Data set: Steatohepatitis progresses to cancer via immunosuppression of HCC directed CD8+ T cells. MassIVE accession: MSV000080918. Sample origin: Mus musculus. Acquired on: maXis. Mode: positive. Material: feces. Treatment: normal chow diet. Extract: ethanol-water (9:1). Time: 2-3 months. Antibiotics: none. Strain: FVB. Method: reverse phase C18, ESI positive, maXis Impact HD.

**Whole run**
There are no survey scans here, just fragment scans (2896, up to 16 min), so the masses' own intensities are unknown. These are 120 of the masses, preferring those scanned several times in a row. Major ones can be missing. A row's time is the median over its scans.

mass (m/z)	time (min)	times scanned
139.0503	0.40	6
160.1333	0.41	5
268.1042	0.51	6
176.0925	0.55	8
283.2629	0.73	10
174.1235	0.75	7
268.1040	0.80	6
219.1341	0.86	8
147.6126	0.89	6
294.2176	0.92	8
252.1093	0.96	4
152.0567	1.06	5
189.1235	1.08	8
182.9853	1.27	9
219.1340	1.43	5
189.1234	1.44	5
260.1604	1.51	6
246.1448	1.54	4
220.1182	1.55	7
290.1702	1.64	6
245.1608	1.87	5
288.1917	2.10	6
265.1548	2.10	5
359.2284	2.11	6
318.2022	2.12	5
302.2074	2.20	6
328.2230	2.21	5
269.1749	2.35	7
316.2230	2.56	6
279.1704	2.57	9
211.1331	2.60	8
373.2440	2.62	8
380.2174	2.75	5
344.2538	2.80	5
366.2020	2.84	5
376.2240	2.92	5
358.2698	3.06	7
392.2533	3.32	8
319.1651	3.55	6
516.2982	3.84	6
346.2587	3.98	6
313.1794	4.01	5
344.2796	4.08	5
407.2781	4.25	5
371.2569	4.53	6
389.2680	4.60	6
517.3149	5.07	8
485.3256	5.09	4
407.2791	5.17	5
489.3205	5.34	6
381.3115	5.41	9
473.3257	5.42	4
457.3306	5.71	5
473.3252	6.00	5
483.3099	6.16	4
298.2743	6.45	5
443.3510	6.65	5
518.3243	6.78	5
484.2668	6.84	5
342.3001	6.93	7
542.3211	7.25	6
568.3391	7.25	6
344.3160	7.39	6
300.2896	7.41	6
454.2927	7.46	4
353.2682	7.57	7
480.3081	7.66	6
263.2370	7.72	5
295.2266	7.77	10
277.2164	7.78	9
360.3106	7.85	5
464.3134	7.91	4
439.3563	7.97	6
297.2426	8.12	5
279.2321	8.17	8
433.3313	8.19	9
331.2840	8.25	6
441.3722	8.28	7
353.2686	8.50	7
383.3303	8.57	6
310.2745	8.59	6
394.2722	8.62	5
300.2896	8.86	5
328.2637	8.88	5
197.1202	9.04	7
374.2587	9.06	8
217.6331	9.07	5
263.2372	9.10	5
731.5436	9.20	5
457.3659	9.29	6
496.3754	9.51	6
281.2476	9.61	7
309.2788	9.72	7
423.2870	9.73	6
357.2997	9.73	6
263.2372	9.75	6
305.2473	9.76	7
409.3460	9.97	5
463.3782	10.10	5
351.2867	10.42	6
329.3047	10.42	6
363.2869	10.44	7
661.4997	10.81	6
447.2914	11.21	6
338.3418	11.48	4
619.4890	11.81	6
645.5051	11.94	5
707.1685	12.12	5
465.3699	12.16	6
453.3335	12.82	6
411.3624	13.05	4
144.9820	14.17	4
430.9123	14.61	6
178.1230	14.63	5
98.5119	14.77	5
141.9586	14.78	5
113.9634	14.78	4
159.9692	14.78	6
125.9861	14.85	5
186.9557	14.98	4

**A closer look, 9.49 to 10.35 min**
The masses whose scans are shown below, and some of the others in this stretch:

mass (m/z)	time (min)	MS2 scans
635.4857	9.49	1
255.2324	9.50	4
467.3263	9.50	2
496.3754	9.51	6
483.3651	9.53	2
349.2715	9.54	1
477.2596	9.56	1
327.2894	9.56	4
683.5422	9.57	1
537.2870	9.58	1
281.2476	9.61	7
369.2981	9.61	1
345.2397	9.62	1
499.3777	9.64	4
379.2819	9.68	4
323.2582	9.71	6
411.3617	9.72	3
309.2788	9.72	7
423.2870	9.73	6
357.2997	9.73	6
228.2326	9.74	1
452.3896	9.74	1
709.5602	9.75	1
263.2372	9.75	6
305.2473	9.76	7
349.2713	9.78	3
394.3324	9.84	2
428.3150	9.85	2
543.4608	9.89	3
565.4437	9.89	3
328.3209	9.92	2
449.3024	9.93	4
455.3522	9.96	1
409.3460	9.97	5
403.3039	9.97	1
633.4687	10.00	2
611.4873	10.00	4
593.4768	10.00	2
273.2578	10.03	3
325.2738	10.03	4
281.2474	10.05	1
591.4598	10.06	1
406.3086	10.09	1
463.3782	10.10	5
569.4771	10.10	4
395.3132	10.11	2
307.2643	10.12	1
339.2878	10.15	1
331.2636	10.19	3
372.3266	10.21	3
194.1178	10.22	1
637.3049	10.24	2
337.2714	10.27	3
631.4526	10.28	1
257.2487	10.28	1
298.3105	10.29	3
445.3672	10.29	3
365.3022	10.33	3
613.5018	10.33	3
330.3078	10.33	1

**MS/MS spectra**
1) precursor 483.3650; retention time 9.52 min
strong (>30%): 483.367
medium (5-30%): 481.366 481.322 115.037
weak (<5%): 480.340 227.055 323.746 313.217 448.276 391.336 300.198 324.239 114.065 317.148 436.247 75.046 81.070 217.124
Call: Low-mass fragments fit 81.070 C6H9+. No confident formula. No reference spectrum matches.

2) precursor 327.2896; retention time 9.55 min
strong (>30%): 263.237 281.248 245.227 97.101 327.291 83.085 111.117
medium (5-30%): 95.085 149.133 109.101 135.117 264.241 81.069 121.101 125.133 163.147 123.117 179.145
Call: Level 3: related to FA 18:2 ethyl ester, with +H2O (+18.0106 Da). That gives C20H39O3+. Reads as water added: a hydrated form, or a less dehydrated ion of the same compound. The formula is firmer than the structure.
Peak assignments: 81.069 C6H9+; 83.085 C6H11+; 95.085 C7H11+; 97.101 C7H13+; 109.101 C8H13+; 111.117 C8H15+; 121.101 C9H13+; 123.117 C9H15+; 125.133 C9H17+; 135.117 C10H15+; 149.133 C11H17+; 163.147 C12H19+; 245.227 C18H29+; 263.237 C18H31O+; 281.248 C18H33O2+ (C2H6O lost); 327.291 precursor

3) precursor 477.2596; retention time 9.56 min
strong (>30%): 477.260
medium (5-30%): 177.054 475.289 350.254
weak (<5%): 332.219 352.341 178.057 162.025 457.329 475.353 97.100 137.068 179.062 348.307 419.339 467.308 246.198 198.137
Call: Low-mass fragments fit 97.100 C7H13+. No confident formula. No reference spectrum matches.

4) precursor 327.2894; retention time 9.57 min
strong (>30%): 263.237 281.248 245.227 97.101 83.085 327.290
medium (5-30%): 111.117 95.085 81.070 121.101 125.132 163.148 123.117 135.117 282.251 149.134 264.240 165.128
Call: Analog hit: FA 18:2 ethyl ester | [M+H]+ | delta +18.0106 | +H2O. That gives C20H39O3+. Probably water added: a hydrated form, or a less dehydrated ion of the same compound; the site is not known. Treat the relationship as a lead only.
Peak assignments: 81.070 C6H9+; 83.085 C6H11+; 95.085 C7H11+; 97.101 C7H13+; 111.117 C8H15+; 121.101 C9H13+; 123.117 C9H15+; 125.132 C9H17+; 135.117 C10H15+; 163.148 C12H19+; 165.128 C11H17O+; 245.227 C18H29+; 263.237 C18H31O+; 281.248 C18H33O2+ (C2H6O lost); 327.290 precursor

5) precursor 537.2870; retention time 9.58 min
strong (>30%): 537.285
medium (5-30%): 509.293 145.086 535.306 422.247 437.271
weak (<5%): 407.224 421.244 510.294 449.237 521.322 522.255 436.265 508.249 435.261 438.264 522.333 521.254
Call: Likely formula C33H36N4O3 ([M+H]+, ion C33H37N4O3+). Class: Tetrapyrroles and derivatives.
Peak assignments: 145.086 C7H13O3+; 407.224 C27H27N4+ (C6H10O3 lost); 422.247 C30H32NO+ (C3H5N3O2 lost); 436.265 C31H34NO+ (C2H3N3O2 lost); 437.271 C29H33N4+ (C4H4O3 lost); 449.237 C31H31NO2+•; 508.249 C31H32N4O3+•; 509.293 C32H37N4O2+ (CO lost); 521.254 C32H33N4O3+ (CH4 lost); 537.285 precursor

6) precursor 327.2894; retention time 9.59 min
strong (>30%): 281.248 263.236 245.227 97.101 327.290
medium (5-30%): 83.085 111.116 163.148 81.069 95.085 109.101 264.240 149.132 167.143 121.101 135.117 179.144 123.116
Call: Level 3: related to FA 18:2 ethyl ester, with +H2O (+18.0106 Da). That gives C20H39O3+. Suggests water added: a hydrated form, or a less dehydrated ion of the same compound. Treat the relationship as a lead only.
Peak assignments: 81.069 C6H9+; 83.085 C6H11+; 95.085 C7H11+; 97.101 C7H13+; 109.101 C8H13+; 111.116 C8H15+; 121.101 C9H13+; 123.116 C9H15+; 135.117 C10H15+; 149.132 C11H17+; 163.148 C12H19+; 167.143 C11H19O+ (C9H20O2 lost); 179.144 C12H19O+; 245.227 C18H29+; 263.236 C18H31O+; 281.248 C18H33O2+ (C2H6O lost); 327.290 precursor

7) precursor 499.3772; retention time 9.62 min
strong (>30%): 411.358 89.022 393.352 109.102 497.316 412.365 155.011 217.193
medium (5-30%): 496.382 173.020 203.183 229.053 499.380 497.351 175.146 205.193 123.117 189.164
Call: Ion formula C32H51O4+; adduct and structure open. A better scan would help confirm this. Much of the strong signal is not assigned to this ion.

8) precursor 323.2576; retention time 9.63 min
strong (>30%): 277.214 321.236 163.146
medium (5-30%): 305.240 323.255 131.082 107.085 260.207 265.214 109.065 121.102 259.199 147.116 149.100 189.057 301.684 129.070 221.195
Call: Ion formula probably C20H35O3+.

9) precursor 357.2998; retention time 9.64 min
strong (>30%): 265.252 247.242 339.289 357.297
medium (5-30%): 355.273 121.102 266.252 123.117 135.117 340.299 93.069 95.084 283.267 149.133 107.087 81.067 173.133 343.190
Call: Likely formula C21H40O4 ([M+H]+, ion C21H41O4+). Class: Glycerolipids.
Peak assignments: 93.069 C7H9+; 121.102 C9H13+; 123.117 C9H15+; 135.117 C10H15+; 149.133 C11H17+; 173.133 C13H17+; 247.242 C18H31+; 265.252 C18H33O+ (C3H8O3 lost); 339.289 C21H39O3+ (H2O lost); 357.297 precursor

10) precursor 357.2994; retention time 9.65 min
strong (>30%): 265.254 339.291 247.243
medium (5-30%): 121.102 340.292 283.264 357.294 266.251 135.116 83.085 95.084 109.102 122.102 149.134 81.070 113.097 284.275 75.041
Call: [M+H]+ of C21H40O4. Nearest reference: MG 18:1; the fit is partial. (monoacylglycerol).
Peak assignments: 81.070 C6H9+; 83.085 C6H11+; 109.102 C8H13+; 121.102 C9H13+; 247.243 C18H31+; 265.254 C18H33O+ (C3H8O3 lost); 283.264 C18H35O2+ (C3H6O2 lost); 339.291 C21H39O3+ (H2O lost)

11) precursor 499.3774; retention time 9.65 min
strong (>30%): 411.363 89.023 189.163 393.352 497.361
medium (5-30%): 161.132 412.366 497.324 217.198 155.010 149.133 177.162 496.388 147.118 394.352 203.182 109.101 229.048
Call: Ion formula C32H51O4+; adduct and structure open.
Peak assignments: 89.023 C3H5O3+; 109.101 C8H13+; 147.118 C11H15+; 149.133 C11H17+; 161.132 C12H17+; 189.163 C14H21+; 393.352 C29H45+ (C3H6O4 lost); 411.363 C29H47O+ (C3H4O3 lost)

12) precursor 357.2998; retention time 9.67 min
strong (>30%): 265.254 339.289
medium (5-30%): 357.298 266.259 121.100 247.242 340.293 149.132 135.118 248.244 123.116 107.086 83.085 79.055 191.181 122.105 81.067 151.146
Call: Tentative: MG 18:1 (C21H40O4, [M+H]+).
Peak assignments: 79.055 C6H7+; 83.085 C6H11+; 107.086 C8H11+; 121.100 C9H13+; 123.116 C9H15+; 149.132 C11H17+; 247.242 C18H31+; 265.254 C18H33O+ (C3H8O3 lost); 339.289 C21H39O3+ (H2O lost); 357.298 precursor

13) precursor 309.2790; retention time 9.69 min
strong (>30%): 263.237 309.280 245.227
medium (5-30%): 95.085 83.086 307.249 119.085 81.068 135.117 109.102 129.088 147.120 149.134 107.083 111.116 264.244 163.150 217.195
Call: Likely formula C20H36O2 ([M+H]+, ion C20H37O2+). Class: Fatty Acyls.
Peak assignments: 83.086 C6H11+; 95.085 C7H11+; 111.116 C8H15+ (C12H22O2 lost); 119.085 C9H11+; 135.117 C10H15+ (C10H22O2 lost); 245.227 C18H29+; 263.237 C18H31O+ (C2H6O lost); 309.280 precursor

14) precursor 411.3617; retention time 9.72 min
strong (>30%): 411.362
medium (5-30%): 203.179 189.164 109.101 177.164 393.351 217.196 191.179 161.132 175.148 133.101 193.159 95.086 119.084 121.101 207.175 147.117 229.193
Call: Ion formula C29H47O+; adduct and structure open. Class: Prenol lipids.
Peak assignments: 95.086 C7H11+; 109.101 C8H13+; 121.101 C9H13+; 133.101 C10H13+; 147.117 C11H15+; 161.132 C12H17+; 175.148 C13H19+; 177.164 C13H21+; 189.164 C14H21+; 191.179 C14H23+; 193.159 C13H21O+; 203.179 C15H23+; 207.175 C14H23O+; 217.196 C16H25+ (C13H22O lost); 393.351 C29H45+ (H2O lost); 411.362 precursor

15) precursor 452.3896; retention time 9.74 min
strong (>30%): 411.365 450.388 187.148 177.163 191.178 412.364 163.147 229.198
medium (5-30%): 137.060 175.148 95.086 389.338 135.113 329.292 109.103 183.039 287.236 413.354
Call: Low-mass fragments fit 163.147 C12H19+, 135.113 C5H15N2O2+, 95.086 C7H11+. No confident formula. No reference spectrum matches.

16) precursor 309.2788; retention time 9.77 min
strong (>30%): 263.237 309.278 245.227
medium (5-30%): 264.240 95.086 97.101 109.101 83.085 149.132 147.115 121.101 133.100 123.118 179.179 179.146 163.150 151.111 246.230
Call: Likely formula C20H36O2 ([M+H]+, ion C20H37O2+). Class: Fatty Acyls.
Peak assignments: 83.085 C6H11+; 95.086 C7H11+; 97.101 C7H13+; 109.101 C8H13+; 121.101 C9H13+ (C11H24O2 lost); 133.100 C10H13+; 149.132 C11H17+ (C9H20O2 lost); 151.111 C10H15O+ (C10H22O lost); 179.179 C13H23+ (C7H14O2 lost); 245.227 C18H29+; 263.237 C18H31O+ (C2H6O lost); 309.278 precursor

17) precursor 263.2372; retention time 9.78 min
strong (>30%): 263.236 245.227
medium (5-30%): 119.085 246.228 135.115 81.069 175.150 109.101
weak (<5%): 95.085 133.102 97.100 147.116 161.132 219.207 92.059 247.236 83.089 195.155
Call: Ion formula C18H31O+; adduct and structure open.
Peak assignments: 95.085 C7H11+ (C11H20O lost); 109.101 C8H13+ (C10H18O lost); 119.085 C9H11+ (C9H20O lost); 133.102 C10H13+ (C8H18O lost); 147.116 C11H15+ (C7H16O lost); 161.132 C12H17+ (C6H14O lost); 245.227 C18H29+ (H2O lost); 263.236 precursor

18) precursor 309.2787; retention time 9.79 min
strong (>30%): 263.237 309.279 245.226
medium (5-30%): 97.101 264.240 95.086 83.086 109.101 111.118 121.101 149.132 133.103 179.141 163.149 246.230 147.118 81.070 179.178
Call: Likely formula C20H36O2 ([M+H]+, ion C20H37O2+). Class: Fatty Acyls.
Peak assignments: 81.070 C6H9+; 83.086 C6H11+; 95.086 C7H11+; 97.101 C7H13+; 109.101 C8H13+; 121.101 C9H13+ (C11H24O2 lost); 147.118 C11H15+; 149.132 C11H17+ (C9H20O2 lost); 163.149 C12H19+ (C8H18O2 lost); 245.226 C18H29+; 263.237 C18H31O+ (C2H6O lost); 309.279 precursor

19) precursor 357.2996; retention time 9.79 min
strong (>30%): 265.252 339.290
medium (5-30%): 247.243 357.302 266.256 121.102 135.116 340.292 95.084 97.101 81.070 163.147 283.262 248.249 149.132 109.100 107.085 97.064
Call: Lipid MG 18:1 (C21H40O4, [M+H]+), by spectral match. Double-bond position and branching are not determined. Class: monoacylglycerol.
Peak assignments: 81.070 C6H9+; 97.064 C6H9O+; 97.101 C7H13+; 107.085 C8H11+; 109.100 C8H13+; 121.102 C9H13+; 135.116 C10H15+; 149.132 C11H17+; 163.147 C12H19+; 247.243 C18H31+; 265.252 C18H33O+ (C3H8O3 lost); 283.262 C18H35O2+ (C3H6O2 lost); 339.290 C21H39O3+ (H2O lost); 357.302 precursor

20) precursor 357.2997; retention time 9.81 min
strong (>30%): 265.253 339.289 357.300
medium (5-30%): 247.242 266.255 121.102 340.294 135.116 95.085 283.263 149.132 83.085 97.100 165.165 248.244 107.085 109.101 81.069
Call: MG 18:1, C21H40O4, [M+H]+ (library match). The chain is known only by its carbons and double bonds. Class: monoacylglycerol.
Peak assignments: 81.069 C6H9+; 83.085 C6H11+; 95.085 C7H11+; 97.100 C7H13+; 107.085 C8H11+; 109.101 C8H13+; 121.102 C9H13+; 149.132 C11H17+; 247.242 C18H31+; 265.253 C18H33O+ (C3H8O3 lost); 283.263 C18H35O2+ (C3H6O2 lost); 339.289 C21H39O3+ (H2O lost); 357.300 precursor

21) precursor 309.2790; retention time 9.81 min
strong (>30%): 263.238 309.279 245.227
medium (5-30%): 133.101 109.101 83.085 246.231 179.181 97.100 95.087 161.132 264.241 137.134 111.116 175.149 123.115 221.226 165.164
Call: Likely formula C20H36O2 ([M+H]+, ion C20H37O2+). Class: Fatty Acyls.
Peak assignments: 83.085 C6H11+; 97.100 C7H13+; 109.101 C8H13+; 133.101 C10H13+; 161.132 C12H17+; 165.164 C12H21+ (C8H16O2 lost); 221.226 C16H29+ (C4H8O2 lost); 245.227 C18H29+; 263.238 C18H31O+ (C2H6O lost); 309.279 precursor

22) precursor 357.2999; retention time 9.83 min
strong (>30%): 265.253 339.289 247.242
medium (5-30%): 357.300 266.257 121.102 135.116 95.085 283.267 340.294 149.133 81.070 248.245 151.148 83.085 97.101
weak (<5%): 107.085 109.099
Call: [M+H]+ of MG 18:1, C21H40O4; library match, given at the level the spectrum supports.
Peak assignments: 81.070 C6H9+; 83.085 C6H11+; 95.085 C7H11+; 97.101 C7H13+; 107.085 C8H11+; 121.102 C9H13+; 135.116 C10H15+; 149.133 C11H17+; 151.148 C11H19+; 247.242 C18H31+; 265.253 C18H33O+ (C3H8O3 lost); 339.289 C21H39O3+ (H2O lost); 357.300 precursor

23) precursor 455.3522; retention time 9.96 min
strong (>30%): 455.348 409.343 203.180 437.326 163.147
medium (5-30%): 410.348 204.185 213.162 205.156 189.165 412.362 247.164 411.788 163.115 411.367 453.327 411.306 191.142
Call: No confident formula. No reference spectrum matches.

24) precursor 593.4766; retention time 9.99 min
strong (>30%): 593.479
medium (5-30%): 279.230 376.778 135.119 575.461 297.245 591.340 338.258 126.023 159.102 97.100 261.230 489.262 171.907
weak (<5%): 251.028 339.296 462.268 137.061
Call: Ion formula probably C36H65O6+.

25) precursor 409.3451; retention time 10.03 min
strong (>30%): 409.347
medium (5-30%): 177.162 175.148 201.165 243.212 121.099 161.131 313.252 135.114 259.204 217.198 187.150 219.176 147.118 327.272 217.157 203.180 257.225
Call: Ion formula probably C29H45O+.

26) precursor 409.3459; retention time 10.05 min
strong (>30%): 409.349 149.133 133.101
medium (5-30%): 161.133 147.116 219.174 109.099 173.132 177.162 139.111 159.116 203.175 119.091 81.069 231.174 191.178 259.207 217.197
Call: Ion formula C29H45O+; adduct and structure open.
Peak assignments: 81.069 C6H9+; 133.101 C10H13+; 139.111 C9H15O+; 147.116 C11H15+; 149.133 C11H17+; 161.133 C12H17+; 173.132 C13H17+; 191.178 C14H23+; 219.174 C15H23O+ (C14H22 lost); 231.174 C16H23O+ (C13H22 lost); 259.207 C18H27O+ (C11H18 lost); 409.349 precursor

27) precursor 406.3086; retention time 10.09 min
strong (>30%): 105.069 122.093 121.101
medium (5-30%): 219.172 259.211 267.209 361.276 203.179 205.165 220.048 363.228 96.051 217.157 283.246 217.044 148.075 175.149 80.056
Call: A weak lead: FA 18:2 amide of phenethylamine, C26H41NO, [M+Na]+.
Peak assignments: 105.069 C8H9+; 121.101 C9H13+; 122.093 C6H13NNa+; 148.075 C9H10NO+; 175.149 C13H19+; 203.179 C15H23+; 217.157 C13H22NaO+ (C13H19N lost); 219.172 C13H24NaO+ (C13H17N lost)

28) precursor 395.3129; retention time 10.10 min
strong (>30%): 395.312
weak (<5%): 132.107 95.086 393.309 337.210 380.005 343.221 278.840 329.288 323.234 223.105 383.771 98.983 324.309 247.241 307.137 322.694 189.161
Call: Low-mass fragments fit 95.086 C7H11+. No confident formula. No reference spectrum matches.

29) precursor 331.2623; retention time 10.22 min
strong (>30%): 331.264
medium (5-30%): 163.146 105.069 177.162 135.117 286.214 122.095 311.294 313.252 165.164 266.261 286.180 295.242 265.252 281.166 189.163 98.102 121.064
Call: Ion formula probably C22H35O2+. A better scan would help confirm this.

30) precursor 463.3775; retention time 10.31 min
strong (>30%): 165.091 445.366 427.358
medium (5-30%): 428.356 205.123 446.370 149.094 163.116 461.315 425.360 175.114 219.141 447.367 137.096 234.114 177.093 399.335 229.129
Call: Ion formula C29H51O4+; adduct and structure open.
Peak assignments: 137.096 C9H13O+; 165.091 C10H13O2+; 205.123 C13H17O2+; 427.358 C29H47O2+ (2 H2O lost); 445.366 C29H49O3+ (H2O lost)

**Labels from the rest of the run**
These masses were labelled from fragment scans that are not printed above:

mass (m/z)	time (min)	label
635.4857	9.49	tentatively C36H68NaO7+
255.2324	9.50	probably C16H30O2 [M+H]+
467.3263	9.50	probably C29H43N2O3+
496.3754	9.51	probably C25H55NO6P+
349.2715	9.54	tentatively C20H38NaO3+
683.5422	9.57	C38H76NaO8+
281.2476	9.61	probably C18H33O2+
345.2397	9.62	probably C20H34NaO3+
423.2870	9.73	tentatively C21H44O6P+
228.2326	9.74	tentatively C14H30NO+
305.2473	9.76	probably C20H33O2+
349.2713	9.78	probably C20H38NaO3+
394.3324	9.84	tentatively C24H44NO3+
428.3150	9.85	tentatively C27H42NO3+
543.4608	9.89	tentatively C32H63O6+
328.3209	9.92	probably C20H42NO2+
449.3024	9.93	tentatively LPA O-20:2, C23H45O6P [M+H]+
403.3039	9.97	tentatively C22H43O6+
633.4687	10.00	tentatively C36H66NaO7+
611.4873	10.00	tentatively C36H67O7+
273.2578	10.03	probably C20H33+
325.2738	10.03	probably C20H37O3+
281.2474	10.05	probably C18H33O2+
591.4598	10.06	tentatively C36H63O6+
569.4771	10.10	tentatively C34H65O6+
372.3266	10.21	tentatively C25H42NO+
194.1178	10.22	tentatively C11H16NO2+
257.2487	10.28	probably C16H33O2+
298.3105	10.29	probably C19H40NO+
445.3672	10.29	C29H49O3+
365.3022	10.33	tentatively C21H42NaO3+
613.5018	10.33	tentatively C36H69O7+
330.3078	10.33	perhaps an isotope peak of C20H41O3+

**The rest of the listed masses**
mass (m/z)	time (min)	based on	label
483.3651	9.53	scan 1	unlabelled
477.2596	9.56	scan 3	unlabelled
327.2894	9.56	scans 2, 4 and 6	C20H39O3+
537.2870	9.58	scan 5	probably C33H36N4O3 [M+H]+
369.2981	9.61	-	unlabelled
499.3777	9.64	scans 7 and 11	probably C32H51O4+ (the spectrum may be mixed)
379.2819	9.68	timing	probably [M+Na]+ of the molecule that gives 357.2997 (putatively MG 18:1)
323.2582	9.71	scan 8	tentatively C20H35O3+
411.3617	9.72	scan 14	C29H47O+
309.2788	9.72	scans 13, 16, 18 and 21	probably C20H36O2 [M+H]+
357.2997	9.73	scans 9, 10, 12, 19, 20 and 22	putatively MG 18:1, C21H40O4 [M+H]+
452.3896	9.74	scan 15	unlabelled
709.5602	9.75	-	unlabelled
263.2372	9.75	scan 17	C18H31O+
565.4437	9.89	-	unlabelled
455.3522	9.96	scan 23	unlabelled
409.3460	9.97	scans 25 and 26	tentatively C29H45O+
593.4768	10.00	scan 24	tentatively C36H65O6+
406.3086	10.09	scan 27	tentatively FA 18:2 amide of phenethylamine, C26H41NO [M+Na]+
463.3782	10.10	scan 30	C29H51O4+
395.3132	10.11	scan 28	unlabelled
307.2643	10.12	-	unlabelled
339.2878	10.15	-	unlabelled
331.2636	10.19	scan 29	tentatively C22H35O2+
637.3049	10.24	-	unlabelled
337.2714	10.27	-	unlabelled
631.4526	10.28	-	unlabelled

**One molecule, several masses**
- At 9.73 min, 2 masses probably come from one molecule, putatively MG 18:1 (C21H40O4): 357.2997 [M+H]+ and 379.2819 [M+Na]+.